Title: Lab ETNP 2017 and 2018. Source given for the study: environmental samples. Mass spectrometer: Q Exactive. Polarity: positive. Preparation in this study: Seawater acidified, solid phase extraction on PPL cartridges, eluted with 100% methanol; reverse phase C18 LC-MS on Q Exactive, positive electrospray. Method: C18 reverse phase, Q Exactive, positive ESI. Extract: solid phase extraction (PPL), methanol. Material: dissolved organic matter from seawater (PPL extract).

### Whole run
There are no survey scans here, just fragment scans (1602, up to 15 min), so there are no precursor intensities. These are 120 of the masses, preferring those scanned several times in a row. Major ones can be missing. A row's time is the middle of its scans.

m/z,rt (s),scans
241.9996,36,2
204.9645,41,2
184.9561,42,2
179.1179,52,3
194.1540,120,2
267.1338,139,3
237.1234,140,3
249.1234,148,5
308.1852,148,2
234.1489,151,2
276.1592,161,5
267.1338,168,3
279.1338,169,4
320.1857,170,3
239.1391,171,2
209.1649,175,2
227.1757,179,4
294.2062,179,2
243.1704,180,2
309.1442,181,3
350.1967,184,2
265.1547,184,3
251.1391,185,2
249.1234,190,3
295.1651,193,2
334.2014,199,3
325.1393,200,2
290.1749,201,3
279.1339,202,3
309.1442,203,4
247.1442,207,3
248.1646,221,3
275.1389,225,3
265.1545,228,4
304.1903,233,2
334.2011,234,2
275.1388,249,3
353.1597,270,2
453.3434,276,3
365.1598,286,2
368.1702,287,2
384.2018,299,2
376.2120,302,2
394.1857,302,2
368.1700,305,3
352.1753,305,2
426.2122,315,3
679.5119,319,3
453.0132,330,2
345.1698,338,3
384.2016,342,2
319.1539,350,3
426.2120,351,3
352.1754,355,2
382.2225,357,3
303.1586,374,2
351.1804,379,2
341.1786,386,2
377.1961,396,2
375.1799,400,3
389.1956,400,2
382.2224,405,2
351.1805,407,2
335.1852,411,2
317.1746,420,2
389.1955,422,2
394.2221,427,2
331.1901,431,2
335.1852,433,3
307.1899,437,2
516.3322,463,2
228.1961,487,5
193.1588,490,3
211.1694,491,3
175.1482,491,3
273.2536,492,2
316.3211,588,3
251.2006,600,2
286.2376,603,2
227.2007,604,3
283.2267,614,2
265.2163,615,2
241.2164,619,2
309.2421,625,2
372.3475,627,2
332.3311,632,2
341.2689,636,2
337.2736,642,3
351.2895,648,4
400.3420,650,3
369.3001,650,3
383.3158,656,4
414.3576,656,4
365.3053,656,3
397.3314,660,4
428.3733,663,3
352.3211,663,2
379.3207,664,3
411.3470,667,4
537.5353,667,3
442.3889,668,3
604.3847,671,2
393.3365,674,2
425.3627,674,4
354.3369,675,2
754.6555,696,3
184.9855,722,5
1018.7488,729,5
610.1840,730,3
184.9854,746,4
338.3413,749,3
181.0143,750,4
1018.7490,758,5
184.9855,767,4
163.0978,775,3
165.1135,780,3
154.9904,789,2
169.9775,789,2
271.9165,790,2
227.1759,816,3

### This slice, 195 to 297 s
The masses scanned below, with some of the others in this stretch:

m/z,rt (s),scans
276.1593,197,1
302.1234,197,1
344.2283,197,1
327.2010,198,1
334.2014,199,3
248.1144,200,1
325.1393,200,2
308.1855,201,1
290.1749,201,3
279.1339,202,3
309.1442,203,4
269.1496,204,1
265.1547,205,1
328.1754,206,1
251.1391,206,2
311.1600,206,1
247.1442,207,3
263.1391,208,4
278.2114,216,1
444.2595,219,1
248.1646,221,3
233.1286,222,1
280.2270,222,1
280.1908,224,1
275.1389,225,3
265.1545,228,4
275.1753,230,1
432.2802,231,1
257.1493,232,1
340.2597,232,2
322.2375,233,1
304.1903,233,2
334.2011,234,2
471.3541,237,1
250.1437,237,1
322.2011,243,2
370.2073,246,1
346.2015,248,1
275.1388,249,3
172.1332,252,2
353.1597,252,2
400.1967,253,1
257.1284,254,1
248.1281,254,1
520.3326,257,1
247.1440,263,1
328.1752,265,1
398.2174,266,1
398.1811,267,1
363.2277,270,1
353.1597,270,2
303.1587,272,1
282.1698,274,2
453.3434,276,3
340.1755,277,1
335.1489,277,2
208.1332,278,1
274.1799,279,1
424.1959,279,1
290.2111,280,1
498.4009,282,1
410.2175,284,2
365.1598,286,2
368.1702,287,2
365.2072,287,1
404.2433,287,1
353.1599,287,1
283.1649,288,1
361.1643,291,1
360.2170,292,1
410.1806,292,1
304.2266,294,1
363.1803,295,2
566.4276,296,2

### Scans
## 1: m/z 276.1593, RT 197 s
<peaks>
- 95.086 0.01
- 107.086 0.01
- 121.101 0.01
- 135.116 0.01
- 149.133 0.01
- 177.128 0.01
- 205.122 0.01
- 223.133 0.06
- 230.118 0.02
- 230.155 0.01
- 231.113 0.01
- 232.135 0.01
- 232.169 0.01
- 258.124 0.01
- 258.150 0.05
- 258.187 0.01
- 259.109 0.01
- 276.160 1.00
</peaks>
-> C16H22NO3+; most likely C16H21NO3 as [M+H]+. No structure assigned. (p = 0.71).
Structure candidates for C16H21NO3 [M+H]+, most likely first:
- 0.18 Annotine, CC12CC34C5CCCN3CC=CC4(O)C1CC5OC2=O
- 0.06 CC(=C1C(=O)CCC12CCCCC2)N1C(=O)CCC1=O
- 0.76 other
Fragment ions:
- m/z 276.160 C16H22NO3+ (precursor)
- m/z 258.150 C16H20NO2+
- m/z 232.169 C15H22NO+
- m/z 230.155 C15H20NO+
- m/z 230.118 C14H16NO2+
- m/z 223.133 C13H19O3+
- m/z 205.122 C13H17O2+
- m/z 177.128 C12H17O+
- m/z 149.133 C11H17+
- m/z 135.116 C10H15+
- m/z 121.101 C9H13+
- m/z 107.086 C8H11+
- m/z 95.086 C7H11+

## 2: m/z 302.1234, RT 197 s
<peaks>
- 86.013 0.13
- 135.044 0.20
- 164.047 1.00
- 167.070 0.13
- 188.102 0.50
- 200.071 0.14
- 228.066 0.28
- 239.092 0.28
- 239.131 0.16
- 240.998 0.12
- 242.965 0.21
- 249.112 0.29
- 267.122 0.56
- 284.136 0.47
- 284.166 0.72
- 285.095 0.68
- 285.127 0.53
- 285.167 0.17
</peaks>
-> Best ion formula, uncertain: C13H20NO7+. Another ion of the same compound would help confirm this.

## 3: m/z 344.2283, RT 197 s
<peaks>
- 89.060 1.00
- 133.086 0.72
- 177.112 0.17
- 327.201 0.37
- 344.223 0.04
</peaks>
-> heptaethylene glycol, OCCOCCOCCOCCOCCOCCOCCO; C14H30O8, [M+NH4]+. No standard was run. (p = 0.96).
Structure candidates for C14H30O8 [M+NH4]+, most likely first:
- 0.96 heptaethylene glycol, OCCOCCOCCOCCOCCOCCOCCO
- 0.04 other
Fragment ions:
- m/z 327.201 C14H31O8+
- m/z 177.112 C8H17O4+ (*CCOCCOCCOCCO)
- m/z 133.086 C6H13O3+ (*CCOCCOCCO)
- m/z 89.060 C4H9O2+ (*CCOCCO)

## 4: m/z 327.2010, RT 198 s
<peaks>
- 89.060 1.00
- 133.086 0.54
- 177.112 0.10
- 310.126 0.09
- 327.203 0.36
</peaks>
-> Comes out with scan 3, and together they fit one molecule, C14H30O8, as [M+NH4]+ there and [M+H]+ here. That would make the ion C14H31O8+.
Fragment ions:
- m/z 327.203 C14H31O8+ (precursor)
- m/z 177.112 C8H17O4+
- m/z 133.086 C6H13O3+
- m/z 89.060 C4H9O2+

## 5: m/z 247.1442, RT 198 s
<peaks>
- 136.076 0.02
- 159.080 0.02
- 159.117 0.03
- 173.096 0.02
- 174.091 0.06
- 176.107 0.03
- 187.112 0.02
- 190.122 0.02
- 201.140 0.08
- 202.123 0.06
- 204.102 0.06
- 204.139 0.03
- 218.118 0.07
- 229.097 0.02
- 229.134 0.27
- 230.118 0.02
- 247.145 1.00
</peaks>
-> The ion is C14H19N2O2+. (p = 0.99).
Fragment ions:
- m/z 247.145 C14H19N2O2+ (precursor)
- m/z 230.118 C14H16NO2+
- m/z 229.134 C14H17N2O+
- m/z 218.118 C13H16NO2+
- m/z 204.139 C13H18NO+
- m/z 204.102 C12H14NO2+
- m/z 202.123 C13H16NO+
- m/z 190.122 C12H16NO+
- m/z 187.112 C13H15O+
- m/z 176.107 C11H14NO+
- m/z 174.091 C11H12NO+
- m/z 173.096 C12H13O+
- m/z 159.117 C12H15+
- m/z 159.080 C11H11O+
- m/z 136.076 C8H10NO+

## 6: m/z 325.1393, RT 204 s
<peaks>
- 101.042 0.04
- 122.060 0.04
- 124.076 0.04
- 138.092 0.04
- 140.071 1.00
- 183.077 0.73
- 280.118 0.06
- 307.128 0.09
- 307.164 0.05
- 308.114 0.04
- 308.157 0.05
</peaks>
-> C15H21N2O6+; most likely C15H20N2O6 as [M+H]+. No structure assigned. (p = 0.84).
Fragment ions:
- m/z 307.128 C15H19N2O5+
- m/z 280.118 C14H18NO5+
- m/z 183.077 C8H11N2O3+
- m/z 140.071 C7H10NO2+
- m/z 138.092 C8H12NO+
- m/z 124.076 C7H10NO+
- m/z 122.060 C7H8NO+

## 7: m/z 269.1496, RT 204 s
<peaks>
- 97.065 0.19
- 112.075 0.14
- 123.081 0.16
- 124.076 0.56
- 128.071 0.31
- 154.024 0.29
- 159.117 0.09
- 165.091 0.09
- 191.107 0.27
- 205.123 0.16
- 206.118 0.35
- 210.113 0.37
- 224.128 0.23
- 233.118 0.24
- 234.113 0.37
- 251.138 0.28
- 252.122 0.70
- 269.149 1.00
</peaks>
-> Best ion formula, uncertain: C13H21N2O4+. (p = 0.82).
Fragment ions:
- m/z 269.149 C13H21N2O4+ (precursor)
- m/z 252.122 C13H18NO4+
- m/z 251.138 C13H19N2O3+
- m/z 234.113 C13H16NO3+
- m/z 224.128 C12H18NO3+
- m/z 210.113 C11H16NO3+
- m/z 206.118 C12H16NO2+
- m/z 191.107 C12H15O2+
- m/z 165.091 C10H13O2+
- m/z 159.117 C12H15+
- m/z 128.071 C6H10NO2+
- m/z 124.076 C7H10NO+
- m/z 123.081 C8H11O+
- m/z 112.075 C6H10NO+
- m/z 97.065 C6H9O+

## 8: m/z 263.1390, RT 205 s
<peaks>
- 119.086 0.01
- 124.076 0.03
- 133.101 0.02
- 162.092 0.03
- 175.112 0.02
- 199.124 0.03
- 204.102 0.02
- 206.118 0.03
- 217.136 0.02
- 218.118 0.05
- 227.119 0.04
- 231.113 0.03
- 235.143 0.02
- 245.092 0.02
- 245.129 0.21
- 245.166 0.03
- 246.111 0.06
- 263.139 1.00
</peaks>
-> The ion is C14H19N2O3+. (p = 0.99).
Fragment ions:
- m/z 263.139 C14H19N2O3+ (precursor)
- m/z 245.129 C14H17N2O2+
- m/z 235.143 C13H19N2O2+
- m/z 231.113 C13H15N2O2+
- m/z 227.119 C14H15N2O+
- m/z 218.118 C13H16NO2+
- m/z 206.118 C12H16NO2+
- m/z 204.102 C12H14NO2+
- m/z 199.124 C13H15N2+
- m/z 175.112 C12H15O+
- m/z 162.092 C10H12NO+
- m/z 133.101 C10H13+
- m/z 124.076 C7H10NO+
- m/z 119.086 C9H11+

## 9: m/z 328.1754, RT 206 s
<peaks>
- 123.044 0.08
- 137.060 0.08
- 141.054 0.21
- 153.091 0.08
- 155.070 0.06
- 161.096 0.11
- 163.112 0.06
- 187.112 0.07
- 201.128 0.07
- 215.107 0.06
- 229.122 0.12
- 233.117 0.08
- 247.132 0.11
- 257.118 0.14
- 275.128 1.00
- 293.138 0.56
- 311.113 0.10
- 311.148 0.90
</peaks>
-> C16H26NO6+; most likely C16H22O6 as [M+NH4]+. No structure assigned. (p = 1.00).
Fragment ions:
- m/z 311.148 C16H23O6+
- m/z 293.138 C16H21O5+
- m/z 275.128 C16H19O4+
- m/z 257.118 C16H17O3+
- m/z 247.132 C15H19O3+
- m/z 233.117 C14H17O3+
- m/z 229.122 C15H17O2+
- m/z 215.107 C14H15O2+
- m/z 201.128 C14H17O+
- m/z 187.112 C13H15O+
- m/z 163.112 C11H15O+
- m/z 161.096 C11H13O+
- m/z 155.070 C8H11O3+
- m/z 153.091 C9H13O2+
- m/z 141.054 C7H9O3+
- m/z 137.060 C8H9O2+
- m/z 123.044 C7H7O2+

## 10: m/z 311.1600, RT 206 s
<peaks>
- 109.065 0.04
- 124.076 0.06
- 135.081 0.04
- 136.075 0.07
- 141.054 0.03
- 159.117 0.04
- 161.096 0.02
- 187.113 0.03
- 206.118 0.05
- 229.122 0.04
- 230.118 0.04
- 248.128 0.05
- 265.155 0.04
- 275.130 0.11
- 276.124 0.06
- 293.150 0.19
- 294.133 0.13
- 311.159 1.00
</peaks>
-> The ion is C15H23N2O5+. (p = 0.98).
Fragment ions:
- m/z 311.159 C15H23N2O5+ (precursor)
- m/z 294.133 C15H20NO5+
- m/z 293.150 C15H21N2O4+
- m/z 276.124 C15H18NO4+
- m/z 265.155 C14H21N2O3+
- m/z 248.128 C14H18NO3+
- m/z 230.118 C14H16NO2+
- m/z 206.118 C12H16NO2+
- m/z 187.113 C13H15O+
- m/z 161.096 C11H13O+
- m/z 159.117 C12H15+
- m/z 141.054 C7H9O3+
- m/z 136.075 C8H10NO+
- m/z 135.081 C9H11O+
- m/z 124.076 C7H10NO+
- m/z 109.065 C7H9O+

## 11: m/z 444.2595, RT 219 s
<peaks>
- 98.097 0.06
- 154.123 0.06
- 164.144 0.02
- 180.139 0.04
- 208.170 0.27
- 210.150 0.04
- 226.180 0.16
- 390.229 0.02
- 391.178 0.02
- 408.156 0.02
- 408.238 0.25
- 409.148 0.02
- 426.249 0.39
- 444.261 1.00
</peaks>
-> Best ion formula, uncertain: C22H38NO8+. (p = 0.67).
Fragment ions:
- m/z 444.261 C22H38NO8+ (precursor)
- m/z 426.249 C22H36NO7+
- m/z 408.238 C22H34NO6+
- m/z 390.229 C22H32NO5+
- m/z 226.180 C13H24NO2+
- m/z 210.150 C12H20NO2+
- m/z 208.170 C13H22NO+
- m/z 180.139 C11H18NO+
- m/z 164.144 C11H18N+
- m/z 154.123 C9H16NO+
- m/z 98.097 C6H12N+

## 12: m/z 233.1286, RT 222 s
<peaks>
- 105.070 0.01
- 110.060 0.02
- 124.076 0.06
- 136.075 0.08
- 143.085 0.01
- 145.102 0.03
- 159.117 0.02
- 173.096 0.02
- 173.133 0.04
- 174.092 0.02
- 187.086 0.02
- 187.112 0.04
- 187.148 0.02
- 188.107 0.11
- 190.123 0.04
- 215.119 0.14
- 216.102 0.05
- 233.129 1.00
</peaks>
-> The ion is C13H17N2O2+. (p = 1.00).
Fragment ions:
- m/z 233.129 C13H17N2O2+ (precursor)
- m/z 216.102 C13H14NO2+
- m/z 190.123 C12H16NO+
- m/z 188.107 C12H14NO+
- m/z 187.086 C11H11N2O+
- m/z 174.092 C11H12NO+
- m/z 173.096 C12H13O+
- m/z 159.117 C12H15+
- m/z 145.102 C11H13+
- m/z 143.085 C11H11+
- m/z 136.075 C8H10NO+
- m/z 124.076 C7H10NO+
- m/z 110.060 C6H8NO+
- m/z 105.070 C8H9+

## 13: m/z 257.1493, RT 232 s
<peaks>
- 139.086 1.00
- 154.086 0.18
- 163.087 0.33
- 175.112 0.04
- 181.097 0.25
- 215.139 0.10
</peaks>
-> Tentative formulas, best first: C12H21N2O4+ 0.59. If right, neutral C12H20N2O4, [M+H]+. If C12H21N2O4+: fragments: 215.139 C10H19N2O3+, 181.097 C9H13N2O2+, 163.087 C9H11N2O+, 154.086 C8H12NO2+, 139.086 C7H11N2O+.

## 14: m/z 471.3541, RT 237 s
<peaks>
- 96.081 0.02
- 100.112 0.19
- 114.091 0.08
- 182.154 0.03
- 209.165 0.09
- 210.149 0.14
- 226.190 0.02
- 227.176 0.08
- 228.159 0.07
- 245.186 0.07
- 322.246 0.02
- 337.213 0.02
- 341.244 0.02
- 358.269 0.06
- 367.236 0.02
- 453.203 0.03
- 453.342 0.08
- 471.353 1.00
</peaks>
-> C24H47N4O5+; most likely C24H46N4O5 as [M+H]+. No structure assigned. (p = 0.95).
Fragment ions:
- m/z 471.353 C24H47N4O5+ (precursor)
- m/z 453.342 C24H45N4O4+
- m/z 367.236 C20H33NO5+•
- m/z 358.269 C18H36N3O4+
- m/z 341.244 C18H33N2O4+
- m/z 245.186 C12H25N2O3+
- m/z 228.159 C12H22NO3+
- m/z 227.176 C12H23N2O2+
- m/z 226.190 C12H24N3O+
- m/z 210.149 C12H20NO2+
- m/z 209.165 C12H21N2O+
- m/z 182.154 C11H20NO+
- m/z 114.091 C6H12NO+
- m/z 100.112 C6H14N+
- m/z 96.081 C6H10N+

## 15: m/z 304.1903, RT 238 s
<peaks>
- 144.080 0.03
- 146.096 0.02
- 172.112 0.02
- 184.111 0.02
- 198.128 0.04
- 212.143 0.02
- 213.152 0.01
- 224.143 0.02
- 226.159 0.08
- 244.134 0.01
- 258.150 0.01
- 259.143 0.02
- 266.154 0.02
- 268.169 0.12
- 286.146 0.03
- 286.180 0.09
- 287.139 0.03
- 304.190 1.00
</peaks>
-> The ion is C18H26NO3+. (p = 0.99).
Fragment ions:
- m/z 304.190 C18H26NO3+ (precursor)
- m/z 286.180 C18H24NO2+
- m/z 268.169 C18H22NO+
- m/z 258.150 C16H20NO2+
- m/z 244.134 C15H18NO2+
- m/z 226.159 C16H20N+
- m/z 224.143 C16H18N+
- m/z 212.143 C15H18N+
- m/z 198.128 C14H16N+
- m/z 184.111 C13H14N+
- m/z 172.112 C12H14N+
- m/z 146.096 C10H12N+
- m/z 144.080 C10H10N+

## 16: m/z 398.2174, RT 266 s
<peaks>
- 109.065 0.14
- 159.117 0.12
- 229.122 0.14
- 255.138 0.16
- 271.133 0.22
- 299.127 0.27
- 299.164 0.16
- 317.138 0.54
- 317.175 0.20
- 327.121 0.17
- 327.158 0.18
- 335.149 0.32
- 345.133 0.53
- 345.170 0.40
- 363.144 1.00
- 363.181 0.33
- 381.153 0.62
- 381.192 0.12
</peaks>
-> C20H32NO7+; most likely C20H28O7 as [M+NH4]+. No structure assigned. (p = 0.93).
Fragment ions:
- m/z 381.192 C20H29O7+
- m/z 363.181 C20H27O6+
- m/z 345.170 C20H25O5+
- m/z 335.149 C18H23O6+
- m/z 327.158 C20H23O4+
- m/z 317.175 C19H25O4+
- m/z 317.138 C18H21O5+
- m/z 299.164 C19H23O3+
- m/z 299.127 C18H19O4+
- m/z 271.133 C17H19O3+
- m/z 255.138 C17H19O2+
- m/z 159.117 C12H15+
- m/z 109.065 C7H9O+

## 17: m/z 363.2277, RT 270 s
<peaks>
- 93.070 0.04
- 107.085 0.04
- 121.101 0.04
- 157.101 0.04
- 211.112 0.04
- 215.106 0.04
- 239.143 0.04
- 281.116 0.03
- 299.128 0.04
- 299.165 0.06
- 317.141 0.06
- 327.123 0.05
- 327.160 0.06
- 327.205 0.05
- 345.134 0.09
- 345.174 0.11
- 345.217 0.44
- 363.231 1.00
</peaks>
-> Neutral losses: H2O to 345.217. Tentative formulas, best first: C20H31N2O4+ 0.83. If right, neutral C20H30N2O4, [M+H]+. If C20H31N2O4+: fragment formulas: 345.217 C20H29N2O3+, 299.165 C19H23O3+, 239.143 C17H19O+, 215.106 C14H15O2+, 157.101 C12H13+, 121.101 C9H13+, 107.085 C8H11+, 93.070 C7H9+.

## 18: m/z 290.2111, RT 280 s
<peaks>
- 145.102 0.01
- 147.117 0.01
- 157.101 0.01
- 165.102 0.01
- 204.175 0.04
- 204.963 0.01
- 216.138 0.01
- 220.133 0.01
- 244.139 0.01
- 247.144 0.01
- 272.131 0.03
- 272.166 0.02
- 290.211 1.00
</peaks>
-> C18H28NO2+; most likely C18H27NO2 as [M+H]+. No structure assigned.

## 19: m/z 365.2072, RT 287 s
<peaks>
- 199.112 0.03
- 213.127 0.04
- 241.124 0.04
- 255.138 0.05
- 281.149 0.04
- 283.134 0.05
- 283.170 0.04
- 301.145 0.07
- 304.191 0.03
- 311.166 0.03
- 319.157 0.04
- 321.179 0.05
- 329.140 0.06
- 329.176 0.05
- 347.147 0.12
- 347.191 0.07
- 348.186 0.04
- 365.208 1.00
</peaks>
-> Best ion formula, uncertain: C19H29N2O5+. Another ion of the same compound would help confirm this.

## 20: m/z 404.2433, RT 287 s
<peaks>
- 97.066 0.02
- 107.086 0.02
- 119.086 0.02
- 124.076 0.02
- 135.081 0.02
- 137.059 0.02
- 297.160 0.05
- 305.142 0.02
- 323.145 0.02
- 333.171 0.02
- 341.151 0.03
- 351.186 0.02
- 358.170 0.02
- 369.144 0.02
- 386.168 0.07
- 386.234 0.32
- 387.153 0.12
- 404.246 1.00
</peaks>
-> Small ions: 135.081 C9H11O+, 124.076 C7H10NO+.

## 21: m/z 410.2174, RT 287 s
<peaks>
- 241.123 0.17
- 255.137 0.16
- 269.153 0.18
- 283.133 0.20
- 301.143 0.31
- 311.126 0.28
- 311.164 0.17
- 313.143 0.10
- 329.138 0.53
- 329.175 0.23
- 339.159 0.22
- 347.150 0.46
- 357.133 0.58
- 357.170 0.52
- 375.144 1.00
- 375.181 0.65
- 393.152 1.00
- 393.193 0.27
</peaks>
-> C21H32NO7+; most likely C21H28O7 as [M+NH4]+. No structure assigned.

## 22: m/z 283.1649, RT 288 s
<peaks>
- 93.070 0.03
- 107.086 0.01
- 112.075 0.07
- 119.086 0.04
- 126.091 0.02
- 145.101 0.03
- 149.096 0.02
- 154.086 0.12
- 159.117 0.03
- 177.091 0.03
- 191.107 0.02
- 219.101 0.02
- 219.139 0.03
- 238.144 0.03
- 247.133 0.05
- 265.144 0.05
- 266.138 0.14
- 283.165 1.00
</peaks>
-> Best ion formula, uncertain: C14H23N2O4+. (p = 0.59).
Fragment ions:
- m/z 283.165 C14H23N2O4+ (precursor)
- m/z 266.138 C14H20NO4+
- m/z 238.144 C13H20NO3+
- m/z 219.101 C13H15O3+
- m/z 191.107 C12H15O2+
- m/z 177.091 C11H13O2+
- m/z 159.117 C12H15+
- m/z 154.086 C8H12NO2+
- m/z 149.096 C10H13O+
- m/z 145.101 C11H13+
- m/z 126.091 C7H12NO+
- m/z 119.086 C9H11+
- m/z 112.075 C6H10NO+
- m/z 107.086 C8H11+
- m/z 93.070 C7H9+

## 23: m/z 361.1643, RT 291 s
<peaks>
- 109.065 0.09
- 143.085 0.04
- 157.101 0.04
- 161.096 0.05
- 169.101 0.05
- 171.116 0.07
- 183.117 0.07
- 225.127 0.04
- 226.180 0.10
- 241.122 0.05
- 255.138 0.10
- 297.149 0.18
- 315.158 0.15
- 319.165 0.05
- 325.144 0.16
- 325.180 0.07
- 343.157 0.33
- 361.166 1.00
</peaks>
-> The ion is C20H25O6+. (p = 0.99).
Fragment ions:
- m/z 361.166 C20H25O6+ (precursor)
- m/z 325.144 C20H21O4+
- m/z 315.158 C19H23O4+
- m/z 297.149 C19H21O3+
- m/z 255.138 C17H19O2+
- m/z 241.122 C16H17O2+
- m/z 225.127 C16H17O+
- m/z 183.117 C14H15+
- m/z 171.116 C13H15+
- m/z 169.101 C13H13+
- m/z 161.096 C11H13O+
- m/z 157.101 C12H13+
- m/z 143.085 C11H11+
- m/z 109.065 C7H9O+

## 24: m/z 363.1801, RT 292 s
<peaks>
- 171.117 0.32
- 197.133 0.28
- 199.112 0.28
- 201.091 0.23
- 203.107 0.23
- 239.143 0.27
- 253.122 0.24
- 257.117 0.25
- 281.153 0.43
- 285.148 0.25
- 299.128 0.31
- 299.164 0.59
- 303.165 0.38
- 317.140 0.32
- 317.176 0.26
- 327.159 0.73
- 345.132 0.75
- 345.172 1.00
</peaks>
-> Neutral losses: 2 H2O to 327.159, CH2O2 + H2O to 299.164. Small ions: 171.117 C13H15+.

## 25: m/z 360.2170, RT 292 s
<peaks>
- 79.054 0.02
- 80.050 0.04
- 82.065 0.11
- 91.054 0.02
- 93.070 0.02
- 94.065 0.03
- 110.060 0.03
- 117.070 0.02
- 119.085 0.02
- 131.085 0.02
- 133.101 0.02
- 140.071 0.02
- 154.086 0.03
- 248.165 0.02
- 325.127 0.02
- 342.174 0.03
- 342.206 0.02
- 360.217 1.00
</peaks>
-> The ion is C21H30NO4+. (p = 0.99).
Fragment ions:
- m/z 360.217 C21H30NO4+ (precursor)
- m/z 342.206 C21H28NO3+
- m/z 248.165 C15H22NO2+
- m/z 154.086 C8H12NO2+
- m/z 140.071 C7H10NO2+
- m/z 133.101 C10H13+
- m/z 131.085 C10H11+
- m/z 119.085 C9H11+
- m/z 117.070 C9H9+
- m/z 110.060 C6H8NO+
- m/z 94.065 C6H8N+
- m/z 93.070 C7H9+
- m/z 91.054 C7H7+
- m/z 82.065 C5H8N+
- m/z 80.050 C5H6N+
- m/z 79.054 C6H7+

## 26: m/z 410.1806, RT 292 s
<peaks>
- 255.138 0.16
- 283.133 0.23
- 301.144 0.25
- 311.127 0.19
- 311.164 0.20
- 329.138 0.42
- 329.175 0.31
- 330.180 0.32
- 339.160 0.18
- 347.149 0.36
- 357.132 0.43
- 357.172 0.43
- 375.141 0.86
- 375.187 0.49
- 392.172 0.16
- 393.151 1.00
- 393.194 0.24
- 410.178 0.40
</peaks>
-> The ion is C20H28NO8+. Another ion of the same compound would help confirm this.

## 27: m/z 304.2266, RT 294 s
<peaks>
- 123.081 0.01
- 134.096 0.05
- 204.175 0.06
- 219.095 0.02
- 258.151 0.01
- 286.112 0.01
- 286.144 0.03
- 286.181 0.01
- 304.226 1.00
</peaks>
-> Small ions: 134.096 C9H12N+, 123.081 C8H11O+.

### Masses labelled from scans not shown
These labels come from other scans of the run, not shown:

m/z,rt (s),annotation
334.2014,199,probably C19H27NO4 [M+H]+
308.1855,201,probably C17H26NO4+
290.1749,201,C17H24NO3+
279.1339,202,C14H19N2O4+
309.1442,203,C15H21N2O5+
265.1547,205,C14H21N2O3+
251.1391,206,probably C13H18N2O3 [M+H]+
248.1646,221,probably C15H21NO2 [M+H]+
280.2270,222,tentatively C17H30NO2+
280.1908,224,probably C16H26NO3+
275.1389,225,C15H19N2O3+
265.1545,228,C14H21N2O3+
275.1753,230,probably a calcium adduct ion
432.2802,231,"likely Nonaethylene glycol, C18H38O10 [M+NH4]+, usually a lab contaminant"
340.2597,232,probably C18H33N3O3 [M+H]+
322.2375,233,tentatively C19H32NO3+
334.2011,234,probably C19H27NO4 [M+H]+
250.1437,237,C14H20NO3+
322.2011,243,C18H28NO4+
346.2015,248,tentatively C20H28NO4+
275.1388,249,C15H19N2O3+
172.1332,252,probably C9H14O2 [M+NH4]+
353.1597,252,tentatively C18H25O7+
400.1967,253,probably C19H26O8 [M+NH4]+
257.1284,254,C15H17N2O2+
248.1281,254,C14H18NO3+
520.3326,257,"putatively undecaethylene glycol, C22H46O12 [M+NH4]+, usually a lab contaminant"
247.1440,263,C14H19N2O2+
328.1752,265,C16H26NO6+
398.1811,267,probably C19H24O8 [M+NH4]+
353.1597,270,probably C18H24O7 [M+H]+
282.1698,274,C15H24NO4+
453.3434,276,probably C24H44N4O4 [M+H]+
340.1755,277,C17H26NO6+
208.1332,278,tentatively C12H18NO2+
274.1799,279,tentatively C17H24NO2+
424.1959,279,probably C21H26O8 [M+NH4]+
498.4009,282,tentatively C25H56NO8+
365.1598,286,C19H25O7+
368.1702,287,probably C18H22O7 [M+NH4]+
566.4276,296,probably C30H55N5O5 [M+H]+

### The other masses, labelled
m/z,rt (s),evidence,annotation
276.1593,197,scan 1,probably C16H21NO3 [M+H]+
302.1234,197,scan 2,tentatively C13H20NO7+
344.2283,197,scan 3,"heptaethylene glycol, C14H30O8 [M+NH4]+, usually a lab contaminant"
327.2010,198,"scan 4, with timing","probably [M+H]+ of the molecule that gives 344.2283 (heptaethylene glycol), usually a lab contaminant"
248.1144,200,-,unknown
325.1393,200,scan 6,probably C15H20N2O6 [M+H]+
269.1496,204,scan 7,tentatively C13H21N2O4+
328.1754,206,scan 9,probably C16H22O6 [M+NH4]+
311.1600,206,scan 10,C15H23N2O5+
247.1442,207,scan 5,C14H19N2O2+
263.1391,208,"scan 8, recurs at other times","C14H19N2O3+ (perhaps background, or a peak's tail)"
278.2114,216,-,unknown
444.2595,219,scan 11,tentatively C22H38NO8+
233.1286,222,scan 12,C13H17N2O2+
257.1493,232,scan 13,unknown
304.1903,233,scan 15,C18H26NO3+
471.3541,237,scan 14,probably C24H46N4O5 [M+H]+
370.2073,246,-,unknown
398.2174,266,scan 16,probably C20H28O7 [M+NH4]+
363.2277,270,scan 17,unknown
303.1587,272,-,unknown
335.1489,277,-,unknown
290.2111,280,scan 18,probably C18H27NO2 [M+H]+
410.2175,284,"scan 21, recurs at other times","probably C21H28O7 [M+NH4]+ (perhaps background, or a peak's tail)"
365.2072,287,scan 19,tentatively C19H29N2O5+
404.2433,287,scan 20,unknown
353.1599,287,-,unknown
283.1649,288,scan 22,tentatively C14H23N2O4+
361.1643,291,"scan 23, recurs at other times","C20H25O6+ (perhaps background, or a peak's tail)"
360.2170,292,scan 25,C21H30NO4+
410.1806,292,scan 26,probably C20H28NO8+
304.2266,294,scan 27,unknown
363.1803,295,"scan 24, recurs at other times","unknown (perhaps background, or a peak's tail)"

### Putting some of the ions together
- At 197 s, 2 masses probably come from one molecule, heptaethylene glycol (C14H30O8), usually a lab contaminant: 344.2283 [M+NH4]+ and 327.2010 [M+H]+.